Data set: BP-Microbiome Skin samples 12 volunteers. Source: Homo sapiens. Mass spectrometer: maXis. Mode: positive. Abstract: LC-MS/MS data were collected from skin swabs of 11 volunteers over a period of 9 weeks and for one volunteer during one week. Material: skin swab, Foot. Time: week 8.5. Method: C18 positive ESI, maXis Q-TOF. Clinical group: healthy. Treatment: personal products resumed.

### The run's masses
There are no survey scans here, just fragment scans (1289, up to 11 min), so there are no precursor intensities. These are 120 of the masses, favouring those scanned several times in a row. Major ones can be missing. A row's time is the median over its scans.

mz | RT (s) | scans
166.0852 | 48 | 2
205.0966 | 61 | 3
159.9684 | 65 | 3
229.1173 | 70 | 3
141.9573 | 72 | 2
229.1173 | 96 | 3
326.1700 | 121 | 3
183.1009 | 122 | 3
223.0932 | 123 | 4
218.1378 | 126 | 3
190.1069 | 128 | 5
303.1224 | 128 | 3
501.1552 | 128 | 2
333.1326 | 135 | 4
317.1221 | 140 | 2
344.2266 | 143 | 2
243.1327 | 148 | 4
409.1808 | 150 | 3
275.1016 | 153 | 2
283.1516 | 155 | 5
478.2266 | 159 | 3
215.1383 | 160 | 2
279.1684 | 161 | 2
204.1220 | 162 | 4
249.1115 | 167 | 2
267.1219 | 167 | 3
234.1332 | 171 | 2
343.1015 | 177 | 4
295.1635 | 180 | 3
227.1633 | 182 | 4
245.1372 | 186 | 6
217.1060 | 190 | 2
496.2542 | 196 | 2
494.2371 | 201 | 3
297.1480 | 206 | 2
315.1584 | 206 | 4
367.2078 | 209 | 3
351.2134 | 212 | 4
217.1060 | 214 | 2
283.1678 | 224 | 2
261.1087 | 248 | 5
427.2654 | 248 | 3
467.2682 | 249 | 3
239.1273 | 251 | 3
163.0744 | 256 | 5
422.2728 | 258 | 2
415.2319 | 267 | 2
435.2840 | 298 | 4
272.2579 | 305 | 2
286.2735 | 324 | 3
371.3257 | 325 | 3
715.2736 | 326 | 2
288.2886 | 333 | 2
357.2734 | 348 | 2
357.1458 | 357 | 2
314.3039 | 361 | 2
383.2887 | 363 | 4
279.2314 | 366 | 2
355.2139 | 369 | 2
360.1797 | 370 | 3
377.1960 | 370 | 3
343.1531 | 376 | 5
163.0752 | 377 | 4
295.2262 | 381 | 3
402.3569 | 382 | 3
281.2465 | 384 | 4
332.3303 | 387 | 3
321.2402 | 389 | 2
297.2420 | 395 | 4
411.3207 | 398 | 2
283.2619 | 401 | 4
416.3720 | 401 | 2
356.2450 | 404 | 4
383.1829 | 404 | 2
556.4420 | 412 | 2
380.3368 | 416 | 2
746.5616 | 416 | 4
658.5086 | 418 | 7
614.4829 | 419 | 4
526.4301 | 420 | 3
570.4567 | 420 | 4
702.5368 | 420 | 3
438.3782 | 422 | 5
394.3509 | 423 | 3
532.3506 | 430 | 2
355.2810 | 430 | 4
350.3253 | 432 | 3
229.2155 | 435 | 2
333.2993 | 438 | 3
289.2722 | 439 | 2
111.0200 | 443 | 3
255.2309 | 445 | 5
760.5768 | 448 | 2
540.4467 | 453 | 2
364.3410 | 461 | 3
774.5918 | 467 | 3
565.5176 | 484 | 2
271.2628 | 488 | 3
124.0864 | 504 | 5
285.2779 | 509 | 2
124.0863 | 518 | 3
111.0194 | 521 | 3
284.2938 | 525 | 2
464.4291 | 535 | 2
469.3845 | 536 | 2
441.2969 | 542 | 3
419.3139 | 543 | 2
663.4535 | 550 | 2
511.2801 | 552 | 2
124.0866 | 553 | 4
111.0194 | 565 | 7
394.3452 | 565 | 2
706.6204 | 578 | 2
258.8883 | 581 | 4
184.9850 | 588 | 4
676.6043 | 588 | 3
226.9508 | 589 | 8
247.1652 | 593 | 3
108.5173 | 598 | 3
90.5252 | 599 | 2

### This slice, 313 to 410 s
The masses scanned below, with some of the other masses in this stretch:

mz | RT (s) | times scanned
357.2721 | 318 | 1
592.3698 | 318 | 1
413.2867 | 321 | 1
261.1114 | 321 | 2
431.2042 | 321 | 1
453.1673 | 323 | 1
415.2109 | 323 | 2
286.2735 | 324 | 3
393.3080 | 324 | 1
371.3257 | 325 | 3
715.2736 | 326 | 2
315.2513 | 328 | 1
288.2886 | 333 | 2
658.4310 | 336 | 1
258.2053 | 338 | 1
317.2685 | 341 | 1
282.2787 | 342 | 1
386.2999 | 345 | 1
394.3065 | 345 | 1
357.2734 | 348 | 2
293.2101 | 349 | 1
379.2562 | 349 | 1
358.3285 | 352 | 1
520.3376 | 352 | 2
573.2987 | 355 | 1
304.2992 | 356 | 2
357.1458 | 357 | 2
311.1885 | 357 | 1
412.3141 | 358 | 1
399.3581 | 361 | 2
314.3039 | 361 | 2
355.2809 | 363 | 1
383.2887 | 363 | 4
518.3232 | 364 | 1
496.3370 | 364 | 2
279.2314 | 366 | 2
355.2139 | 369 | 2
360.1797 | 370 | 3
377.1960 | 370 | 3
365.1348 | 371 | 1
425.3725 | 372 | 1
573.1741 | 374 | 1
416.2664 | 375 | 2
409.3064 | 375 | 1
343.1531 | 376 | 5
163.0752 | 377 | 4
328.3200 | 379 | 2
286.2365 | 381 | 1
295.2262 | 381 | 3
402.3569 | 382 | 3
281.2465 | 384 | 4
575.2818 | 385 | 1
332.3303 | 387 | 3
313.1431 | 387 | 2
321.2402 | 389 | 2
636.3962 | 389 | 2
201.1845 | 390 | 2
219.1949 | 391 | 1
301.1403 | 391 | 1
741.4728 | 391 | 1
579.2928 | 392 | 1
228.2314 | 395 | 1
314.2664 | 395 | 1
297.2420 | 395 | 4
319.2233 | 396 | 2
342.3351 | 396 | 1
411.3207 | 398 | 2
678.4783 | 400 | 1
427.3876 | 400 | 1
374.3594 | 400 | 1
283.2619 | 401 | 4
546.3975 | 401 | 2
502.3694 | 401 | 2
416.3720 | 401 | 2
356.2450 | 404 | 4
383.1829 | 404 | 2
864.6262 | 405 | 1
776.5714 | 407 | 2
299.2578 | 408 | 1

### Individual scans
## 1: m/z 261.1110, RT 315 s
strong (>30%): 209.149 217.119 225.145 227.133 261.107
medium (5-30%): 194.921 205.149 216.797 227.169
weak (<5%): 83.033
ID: Best ion formula, uncertain: C13H18NaO4+. This ion alone may not settle the call. Much of the strong signal is not assigned to this ion.

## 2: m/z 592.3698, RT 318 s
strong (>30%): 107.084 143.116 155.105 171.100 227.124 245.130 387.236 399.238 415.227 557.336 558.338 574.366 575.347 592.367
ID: Best ion formula, uncertain: C29H54NO11+. This ion alone may not settle the call.

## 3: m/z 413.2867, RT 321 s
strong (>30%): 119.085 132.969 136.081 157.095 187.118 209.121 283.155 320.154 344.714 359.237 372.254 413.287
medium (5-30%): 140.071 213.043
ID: Not annotated.

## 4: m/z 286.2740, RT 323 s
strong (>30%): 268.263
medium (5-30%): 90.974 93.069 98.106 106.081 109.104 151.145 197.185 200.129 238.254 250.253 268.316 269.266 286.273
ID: C17H36NO2+; most likely C17H35NO2 as [M+H]+. No structure assigned. Confidence 0.93.
Peak formulas, by exact mass:
m/z 286.273 C17H36NO2+ precursor
m/z 268.263 C17H34NO+ loss of H2O
m/z 250.253 C17H32N+ loss of 2 H2O
m/z 238.254 C16H32N+ loss of CH4O2
m/z 93.069 C7H9+

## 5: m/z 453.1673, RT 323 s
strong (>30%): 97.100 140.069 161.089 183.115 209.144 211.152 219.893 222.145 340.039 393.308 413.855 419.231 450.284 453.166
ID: Best ion formula, uncertain: C24H30KO6+. This ion alone may not settle the call. Much of the strong signal is not assigned to this ion.

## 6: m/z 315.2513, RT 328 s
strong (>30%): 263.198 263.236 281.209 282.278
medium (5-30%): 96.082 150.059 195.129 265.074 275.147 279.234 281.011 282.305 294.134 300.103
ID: Best ion formula, uncertain: C18H35O4+. This scan alone may not settle the call. Much of the strong signal is not assigned to this ion.

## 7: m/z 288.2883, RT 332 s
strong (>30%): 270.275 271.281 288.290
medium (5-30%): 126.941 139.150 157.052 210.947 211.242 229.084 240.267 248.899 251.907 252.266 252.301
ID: Composition C17H38NO2+; not identified further. This scan alone may not settle the call.

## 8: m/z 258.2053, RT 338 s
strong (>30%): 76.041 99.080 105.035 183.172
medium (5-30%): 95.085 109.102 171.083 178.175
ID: Precursor loses C2H5NO2 to 183.172. Low-mass fragments fit 109.102 C8H13+.

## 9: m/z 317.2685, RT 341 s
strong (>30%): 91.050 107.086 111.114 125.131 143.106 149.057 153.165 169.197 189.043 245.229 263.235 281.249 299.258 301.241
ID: Best ion formula, uncertain: C18H37O4+. Much of the strong signal is not assigned to this ion.

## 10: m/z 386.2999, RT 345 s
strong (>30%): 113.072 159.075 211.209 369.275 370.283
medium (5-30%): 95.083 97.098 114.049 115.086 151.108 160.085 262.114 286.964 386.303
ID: C20H40N3O4+; most likely C20H39N3O4 as [M+H]+. No structure assigned.

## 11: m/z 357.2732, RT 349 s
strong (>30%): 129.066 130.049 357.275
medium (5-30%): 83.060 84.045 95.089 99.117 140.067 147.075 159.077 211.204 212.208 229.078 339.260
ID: [M+H]+ of C19H36N2O4; probably Gln-C14:0, CCCCCCCCCCCCCC(=O)NC(CCC(N)=O)C(=O)O or a near isomer. Confidence 0.74. Likely class: Carboxylic acids and derivatives.
Peak formulas, by exact mass:
m/z 357.275 C19H37N2O4+ precursor
m/z 211.204 C14H27O+ loss of C5H10N2O3
m/z 159.077 C6H11N2O3+ loss of C13H26O
m/z 147.075 C5H11N2O3+
m/z 130.049 C5H8NO3+
m/z 129.066 C5H9N2O2+
m/z 99.117 C7H15+
m/z 84.045 C4H6NO+
m/z 83.060 C4H7N2+
Structure candidates for C19H36N2O4 [M+H]+, most likely first:
Gln-C14:0, CCCCCCCCCCCCCC(=O)NC(CCC(N)=O)C(=O)O 0.43
5-amino-5-oxo-4-(tetradecanoylamino)pentanoic acid, CCCCCCCCCCCCCC(=O)NC(CCC(=O)O)C(N)=O 0.04
none of these 0.53

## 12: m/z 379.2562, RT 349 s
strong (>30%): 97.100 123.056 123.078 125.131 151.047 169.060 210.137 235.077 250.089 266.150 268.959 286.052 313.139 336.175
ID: Elutes with scan 11, and together they fit one molecule, C19H36N2O4, as [M+H]+ there and [M+Na]+ here. Going by this scan only: Low-mass fragments fit 125.131 C9H17+, 97.100 C7H13+.

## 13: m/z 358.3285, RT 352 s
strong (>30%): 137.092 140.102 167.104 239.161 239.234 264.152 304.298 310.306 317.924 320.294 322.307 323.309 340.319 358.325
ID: Precursor loses H2O to 340.319, 2 H2O to 322.307, 3 H2O to 304.298.

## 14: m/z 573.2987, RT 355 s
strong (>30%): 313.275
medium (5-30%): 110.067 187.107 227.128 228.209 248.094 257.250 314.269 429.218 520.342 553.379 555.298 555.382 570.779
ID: No annotation.

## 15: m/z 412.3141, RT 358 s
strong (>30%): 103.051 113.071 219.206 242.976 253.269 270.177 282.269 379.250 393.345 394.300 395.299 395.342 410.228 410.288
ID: Best ion formula, uncertain: C22H42N3O4+. This scan alone may not settle the call. Much of the strong signal is not assigned to this ion.

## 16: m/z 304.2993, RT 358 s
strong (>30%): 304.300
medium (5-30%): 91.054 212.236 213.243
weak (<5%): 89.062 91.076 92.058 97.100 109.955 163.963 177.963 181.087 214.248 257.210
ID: Composition C21H38N+; not identified further. Confidence 1.00. Likely class: Benzene and substituted derivatives.
Peak formulas, by exact mass:
m/z 304.300 C21H38N+ precursor
m/z 212.236 C14H30N+ loss of C7H8
m/z 97.100 C7H13+
m/z 91.054 C7H7+

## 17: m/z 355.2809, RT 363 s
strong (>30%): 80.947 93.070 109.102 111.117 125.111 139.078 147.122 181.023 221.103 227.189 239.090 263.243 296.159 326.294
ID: Best ion formula, uncertain: C21H39O4+. This scan alone may not settle the call. Much of the strong signal is not assigned to this ion.

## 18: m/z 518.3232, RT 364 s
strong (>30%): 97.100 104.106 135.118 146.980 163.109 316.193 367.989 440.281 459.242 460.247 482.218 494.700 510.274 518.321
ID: Composition C24H50NNaO7P+; not identified further. This ion alone may not settle the call.

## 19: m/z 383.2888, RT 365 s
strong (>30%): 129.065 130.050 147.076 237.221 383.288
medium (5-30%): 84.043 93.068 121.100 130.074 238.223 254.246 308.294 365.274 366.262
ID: Likely the lipid FA 16:1 amide of glutamine (C21H38N2O4, [M+H]+). Confidence 0.81.
Peak formulas, by exact mass:
m/z 383.288 C21H39N2O4+ precursor
m/z 366.262 C21H36NO4+ loss of NH3
m/z 308.294 C20H38NO+ loss of CHNO3
m/z 254.246 C16H32NO+ loss of C5H7NO3
m/z 237.221 C16H29O+ loss of C5H10N2O3
m/z 147.076 C5H11N2O3+
m/z 130.050 C5H8NO3+
m/z 129.065 C5H9N2O2+
m/z 121.100 C9H13+
m/z 84.043 C4H6NO+

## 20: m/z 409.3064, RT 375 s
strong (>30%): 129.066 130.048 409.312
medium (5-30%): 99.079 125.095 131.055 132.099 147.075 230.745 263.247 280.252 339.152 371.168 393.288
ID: Best ion formula, uncertain: C23H41N2O4+. Much of the strong signal is not assigned to this ion.

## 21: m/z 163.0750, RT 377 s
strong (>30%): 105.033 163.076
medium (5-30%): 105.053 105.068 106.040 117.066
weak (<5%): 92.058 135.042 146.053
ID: Composition C10H11O2+; not identified further. May be an in-source fragment. Confidence 1.00.
Peak formulas, by exact mass:
m/z 163.076 C10H11O2+ precursor
m/z 105.033 C7H5O+ loss of C3H6O

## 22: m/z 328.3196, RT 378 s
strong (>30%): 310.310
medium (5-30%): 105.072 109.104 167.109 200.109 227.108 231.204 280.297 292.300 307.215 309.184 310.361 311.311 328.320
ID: C20H42NO2+; most likely C20H41NO2 as [M+H]+. No structure assigned. Confidence 0.73.
Peak formulas, by exact mass:
m/z 328.320 C20H42NO2+ precursor
m/z 310.310 C20H40NO+ loss of H2O
m/z 292.300 C20H38N+ loss of 2 H2O
m/z 280.297 C19H38N+ loss of CH4O2

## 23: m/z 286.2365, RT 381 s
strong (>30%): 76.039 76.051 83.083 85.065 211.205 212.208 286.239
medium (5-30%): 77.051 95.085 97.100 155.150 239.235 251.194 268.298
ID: [M+H]+ of C16H31NO3; a weak lead is Gly-C14:0, CCCCCCCCCCCCCC(=O)NCC(=O)O or something close to it. Confidence 0.67.
Peak formulas, by exact mass:
m/z 286.239 C16H32NO3+ precursor
m/z 211.205 C14H27O+ loss of C2H5NO2
m/z 97.100 C7H13+ loss of C9H19NO3
m/z 95.085 C7H11+ loss of C9H21NO3
m/z 85.065 C5H9O+
m/z 76.039 C2H6NO2+
Structure candidates for C16H31NO3 [M+H]+, most likely first:
Gly-C14:0, CCCCCCCCCCCCCC(=O)NCC(=O)O 0.44
none of these 0.56

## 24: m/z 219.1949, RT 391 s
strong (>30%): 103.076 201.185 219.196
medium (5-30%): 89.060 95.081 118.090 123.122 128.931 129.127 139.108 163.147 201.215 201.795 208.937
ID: Best ion formula, uncertain: C12H27O3+. Confidence 0.90.
Peak formulas, by exact mass:
m/z 219.196 C12H27O3+ precursor
m/z 201.185 C12H25O2+ loss of H2O
m/z 129.127 C8H17O+ loss of C4H10O2
m/z 103.076 C5H11O2+ loss of C7H16O
Structure candidates for C12H26O3 [M+H]+, most likely first:
8,8-Dimethoxy-2,6-dimethyl-2-octanol, COC(CC(C)CCCC(C)(C)O)OC 0.17
none of these 0.83

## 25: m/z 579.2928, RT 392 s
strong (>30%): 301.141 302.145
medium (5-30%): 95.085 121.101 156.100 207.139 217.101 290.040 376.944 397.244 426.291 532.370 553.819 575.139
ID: Best ion formula, uncertain: C32H44NaO8+. This ion alone may not settle the call. Much of the strong signal is not assigned to this ion.

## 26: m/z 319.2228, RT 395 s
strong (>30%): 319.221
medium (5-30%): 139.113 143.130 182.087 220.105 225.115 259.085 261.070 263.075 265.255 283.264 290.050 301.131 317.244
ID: Best ion formula, uncertain: C18H32NaO3+. This ion alone may not settle the call. Much of the strong signal is not assigned to this ion.

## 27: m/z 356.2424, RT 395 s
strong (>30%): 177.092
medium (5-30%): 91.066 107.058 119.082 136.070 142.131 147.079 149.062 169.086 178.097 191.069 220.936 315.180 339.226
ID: [M+NH4]+ of C19H30O5: Piperonyl butoxide, CCCCOCCOCCOCc1cc2c(cc1CCC)OCO2, or an isomer much like it. Confidence 0.96. Likely class: Benzodioxoles.
Peak formulas, by exact mass:
m/z 191.069 C11H11O3+
m/z 177.092 C11H13O2+
m/z 169.086 C9H13O3+ loss of C10H21NO2
m/z 147.079 C10H11O+
Structure candidates for C19H30O5 [M+NH4]+, most likely first:
Piperonyl butoxide, CCCCOCCOCCOCc1cc2c(cc1CCC)OCO2 0.44
none of these 0.56

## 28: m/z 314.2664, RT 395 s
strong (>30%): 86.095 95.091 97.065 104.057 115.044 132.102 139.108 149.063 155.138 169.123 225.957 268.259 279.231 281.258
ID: Best ion formula, uncertain: C18H36NO3+. This scan alone may not settle the call. Much of the strong signal is not assigned to this ion.

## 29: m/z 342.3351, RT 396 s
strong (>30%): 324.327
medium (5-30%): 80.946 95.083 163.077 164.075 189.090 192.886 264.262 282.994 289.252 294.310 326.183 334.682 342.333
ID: Best ion formula, uncertain: C21H44NO2+. Much of the strong signal is not assigned to this ion.

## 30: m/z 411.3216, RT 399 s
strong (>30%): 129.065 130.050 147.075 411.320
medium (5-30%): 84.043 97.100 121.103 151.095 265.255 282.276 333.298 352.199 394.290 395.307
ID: Tentatively the lipid FA 18:1 amide of glutamine (C23H42N2O4, [M+H]+). Confidence 0.58.
Peak formulas, by exact mass:
m/z 411.320 C23H43N2O4+ precursor
m/z 333.298 C19H41O4+ loss of C4H2N2
m/z 282.276 C18H36NO+ loss of C5H7NO3
m/z 151.095 C6H15O4+
m/z 147.075 C5H11N2O3+
m/z 130.050 C5H8NO3+
m/z 129.065 C5H9N2O2+
m/z 97.100 C7H13+
m/z 84.043 C4H6NO+

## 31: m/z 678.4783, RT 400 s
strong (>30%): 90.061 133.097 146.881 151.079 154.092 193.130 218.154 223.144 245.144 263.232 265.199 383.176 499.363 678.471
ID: Best ion formula, uncertain: C35H68NO11+. This scan alone may not settle the call.

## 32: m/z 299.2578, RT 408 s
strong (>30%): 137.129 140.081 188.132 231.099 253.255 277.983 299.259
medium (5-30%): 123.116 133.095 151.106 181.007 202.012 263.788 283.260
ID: Best ion formula, uncertain: C18H35O3+. Much of the strong signal is not assigned to this ion.

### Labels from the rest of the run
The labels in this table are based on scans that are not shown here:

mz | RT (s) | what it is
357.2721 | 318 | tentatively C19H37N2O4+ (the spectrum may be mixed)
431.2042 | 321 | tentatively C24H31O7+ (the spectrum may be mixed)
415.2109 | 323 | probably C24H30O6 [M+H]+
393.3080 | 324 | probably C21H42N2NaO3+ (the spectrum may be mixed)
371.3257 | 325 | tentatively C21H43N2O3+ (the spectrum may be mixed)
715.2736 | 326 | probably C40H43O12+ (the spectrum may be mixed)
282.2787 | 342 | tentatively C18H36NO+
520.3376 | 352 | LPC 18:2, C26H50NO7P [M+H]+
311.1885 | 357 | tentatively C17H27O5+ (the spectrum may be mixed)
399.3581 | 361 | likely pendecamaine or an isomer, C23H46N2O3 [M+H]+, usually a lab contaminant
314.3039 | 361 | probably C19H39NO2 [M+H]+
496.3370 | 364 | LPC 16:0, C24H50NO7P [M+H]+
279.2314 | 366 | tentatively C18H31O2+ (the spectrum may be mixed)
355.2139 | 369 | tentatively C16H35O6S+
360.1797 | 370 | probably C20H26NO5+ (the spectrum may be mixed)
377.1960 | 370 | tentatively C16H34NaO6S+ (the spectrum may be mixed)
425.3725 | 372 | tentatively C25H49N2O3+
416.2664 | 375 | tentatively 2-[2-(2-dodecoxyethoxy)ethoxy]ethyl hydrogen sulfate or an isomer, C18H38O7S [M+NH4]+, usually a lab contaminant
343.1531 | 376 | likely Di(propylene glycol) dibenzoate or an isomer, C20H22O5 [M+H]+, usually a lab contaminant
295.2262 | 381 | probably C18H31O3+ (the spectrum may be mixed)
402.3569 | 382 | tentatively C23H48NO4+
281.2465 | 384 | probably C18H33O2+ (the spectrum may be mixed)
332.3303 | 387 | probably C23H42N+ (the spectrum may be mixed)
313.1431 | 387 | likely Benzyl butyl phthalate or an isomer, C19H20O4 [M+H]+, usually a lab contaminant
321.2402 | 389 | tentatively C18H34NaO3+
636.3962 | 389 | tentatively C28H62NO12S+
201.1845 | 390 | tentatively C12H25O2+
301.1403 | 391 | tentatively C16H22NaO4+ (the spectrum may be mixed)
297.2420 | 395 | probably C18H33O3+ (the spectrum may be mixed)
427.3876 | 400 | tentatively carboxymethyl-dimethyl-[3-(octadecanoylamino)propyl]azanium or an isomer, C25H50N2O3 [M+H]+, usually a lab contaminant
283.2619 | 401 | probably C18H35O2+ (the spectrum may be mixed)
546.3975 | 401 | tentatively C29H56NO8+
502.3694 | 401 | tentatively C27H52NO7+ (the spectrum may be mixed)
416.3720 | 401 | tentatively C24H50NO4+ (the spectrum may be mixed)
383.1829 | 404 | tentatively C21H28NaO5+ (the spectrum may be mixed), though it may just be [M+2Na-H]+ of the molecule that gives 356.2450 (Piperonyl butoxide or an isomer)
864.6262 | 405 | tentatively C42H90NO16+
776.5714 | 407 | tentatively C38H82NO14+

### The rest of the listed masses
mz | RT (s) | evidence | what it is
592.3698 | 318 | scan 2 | tentatively C29H54NO11+
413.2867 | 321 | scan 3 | not assigned
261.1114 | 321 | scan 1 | tentatively C13H18NaO4+ (the spectrum may be mixed)
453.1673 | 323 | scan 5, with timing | probably [M+K]+ of the molecule that gives 415.2109 (C24H30O6)
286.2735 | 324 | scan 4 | probably C17H35NO2 [M+H]+
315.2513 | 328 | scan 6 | tentatively C18H35O4+ (the spectrum may be mixed)
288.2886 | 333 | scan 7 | probably C17H38NO2+
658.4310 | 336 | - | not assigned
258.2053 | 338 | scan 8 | not assigned
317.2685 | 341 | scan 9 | tentatively C18H37O4+ (the spectrum may be mixed)
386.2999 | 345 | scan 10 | probably C20H39N3O4 [M+H]+
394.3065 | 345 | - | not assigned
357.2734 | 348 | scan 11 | likely Gln-C14:0 or an isomer, C19H36N2O4 [M+H]+
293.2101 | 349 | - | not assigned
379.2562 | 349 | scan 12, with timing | probably [M+Na]+ of the molecule that gives 357.2734 (likely Gln-C14:0 or an isomer)
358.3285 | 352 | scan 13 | not assigned
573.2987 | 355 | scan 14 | not assigned
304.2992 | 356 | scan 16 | C21H38N+
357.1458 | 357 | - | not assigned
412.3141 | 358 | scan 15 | tentatively C22H42N3O4+ (the spectrum may be mixed)
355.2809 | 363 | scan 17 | tentatively C21H39O4+ (the spectrum may be mixed)
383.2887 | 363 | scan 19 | likely FA 16:1 amide of glutamine, C21H38N2O4 [M+H]+
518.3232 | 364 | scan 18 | probably C24H50NNaO7P+
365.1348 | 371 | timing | probably [M+Na]+ of the molecule that gives 343.1531 (likely Di(propylene glycol) dibenzoate or an isomer), usually a lab contaminant
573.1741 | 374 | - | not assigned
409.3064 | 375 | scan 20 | tentatively C23H41N2O4+ (the spectrum may be mixed)
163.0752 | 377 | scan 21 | C10H11O2+
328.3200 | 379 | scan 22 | probably C20H41NO2 [M+H]+
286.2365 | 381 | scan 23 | tentatively Gly-C14:0 or an isomer, C16H31NO3 [M+H]+
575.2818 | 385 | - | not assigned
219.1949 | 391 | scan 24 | tentatively C12H27O3+
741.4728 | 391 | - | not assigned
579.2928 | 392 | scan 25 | tentatively C32H44NaO8+ (the spectrum may be mixed)
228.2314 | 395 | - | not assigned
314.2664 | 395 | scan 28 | tentatively C18H36NO3+ (the spectrum may be mixed)
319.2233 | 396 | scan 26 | tentatively C18H32NaO3+ (the spectrum may be mixed)
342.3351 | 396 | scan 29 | tentatively C21H44NO2+ (the spectrum may be mixed)
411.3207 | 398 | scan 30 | tentatively FA 18:1 amide of glutamine, C23H42N2O4 [M+H]+
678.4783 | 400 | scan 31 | tentatively C35H68NO11+
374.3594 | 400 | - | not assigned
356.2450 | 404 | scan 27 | Piperonyl butoxide or an isomer, C19H30O5 [M+NH4]+
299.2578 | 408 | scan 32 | tentatively C18H35O3+ (the spectrum may be mixed)

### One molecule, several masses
- At 323 s, 2 masses probably come from one molecule, C24H30O6: 415.2109 [M+H]+ and 453.1673 [M+K]+.
- At 348 s, 2 masses probably come from one molecule, likely Gln-C14:0 or an isomer (C19H36N2O4): 357.2734 [M+H]+ and 379.2562 [M+Na]+.
- At 376 s, 2 masses probably come from one molecule, likely Di(propylene glycol) dibenzoate or an isomer (C20H22O5), usually a lab contaminant: 343.1531 [M+H]+ and 365.1348 [M+Na]+.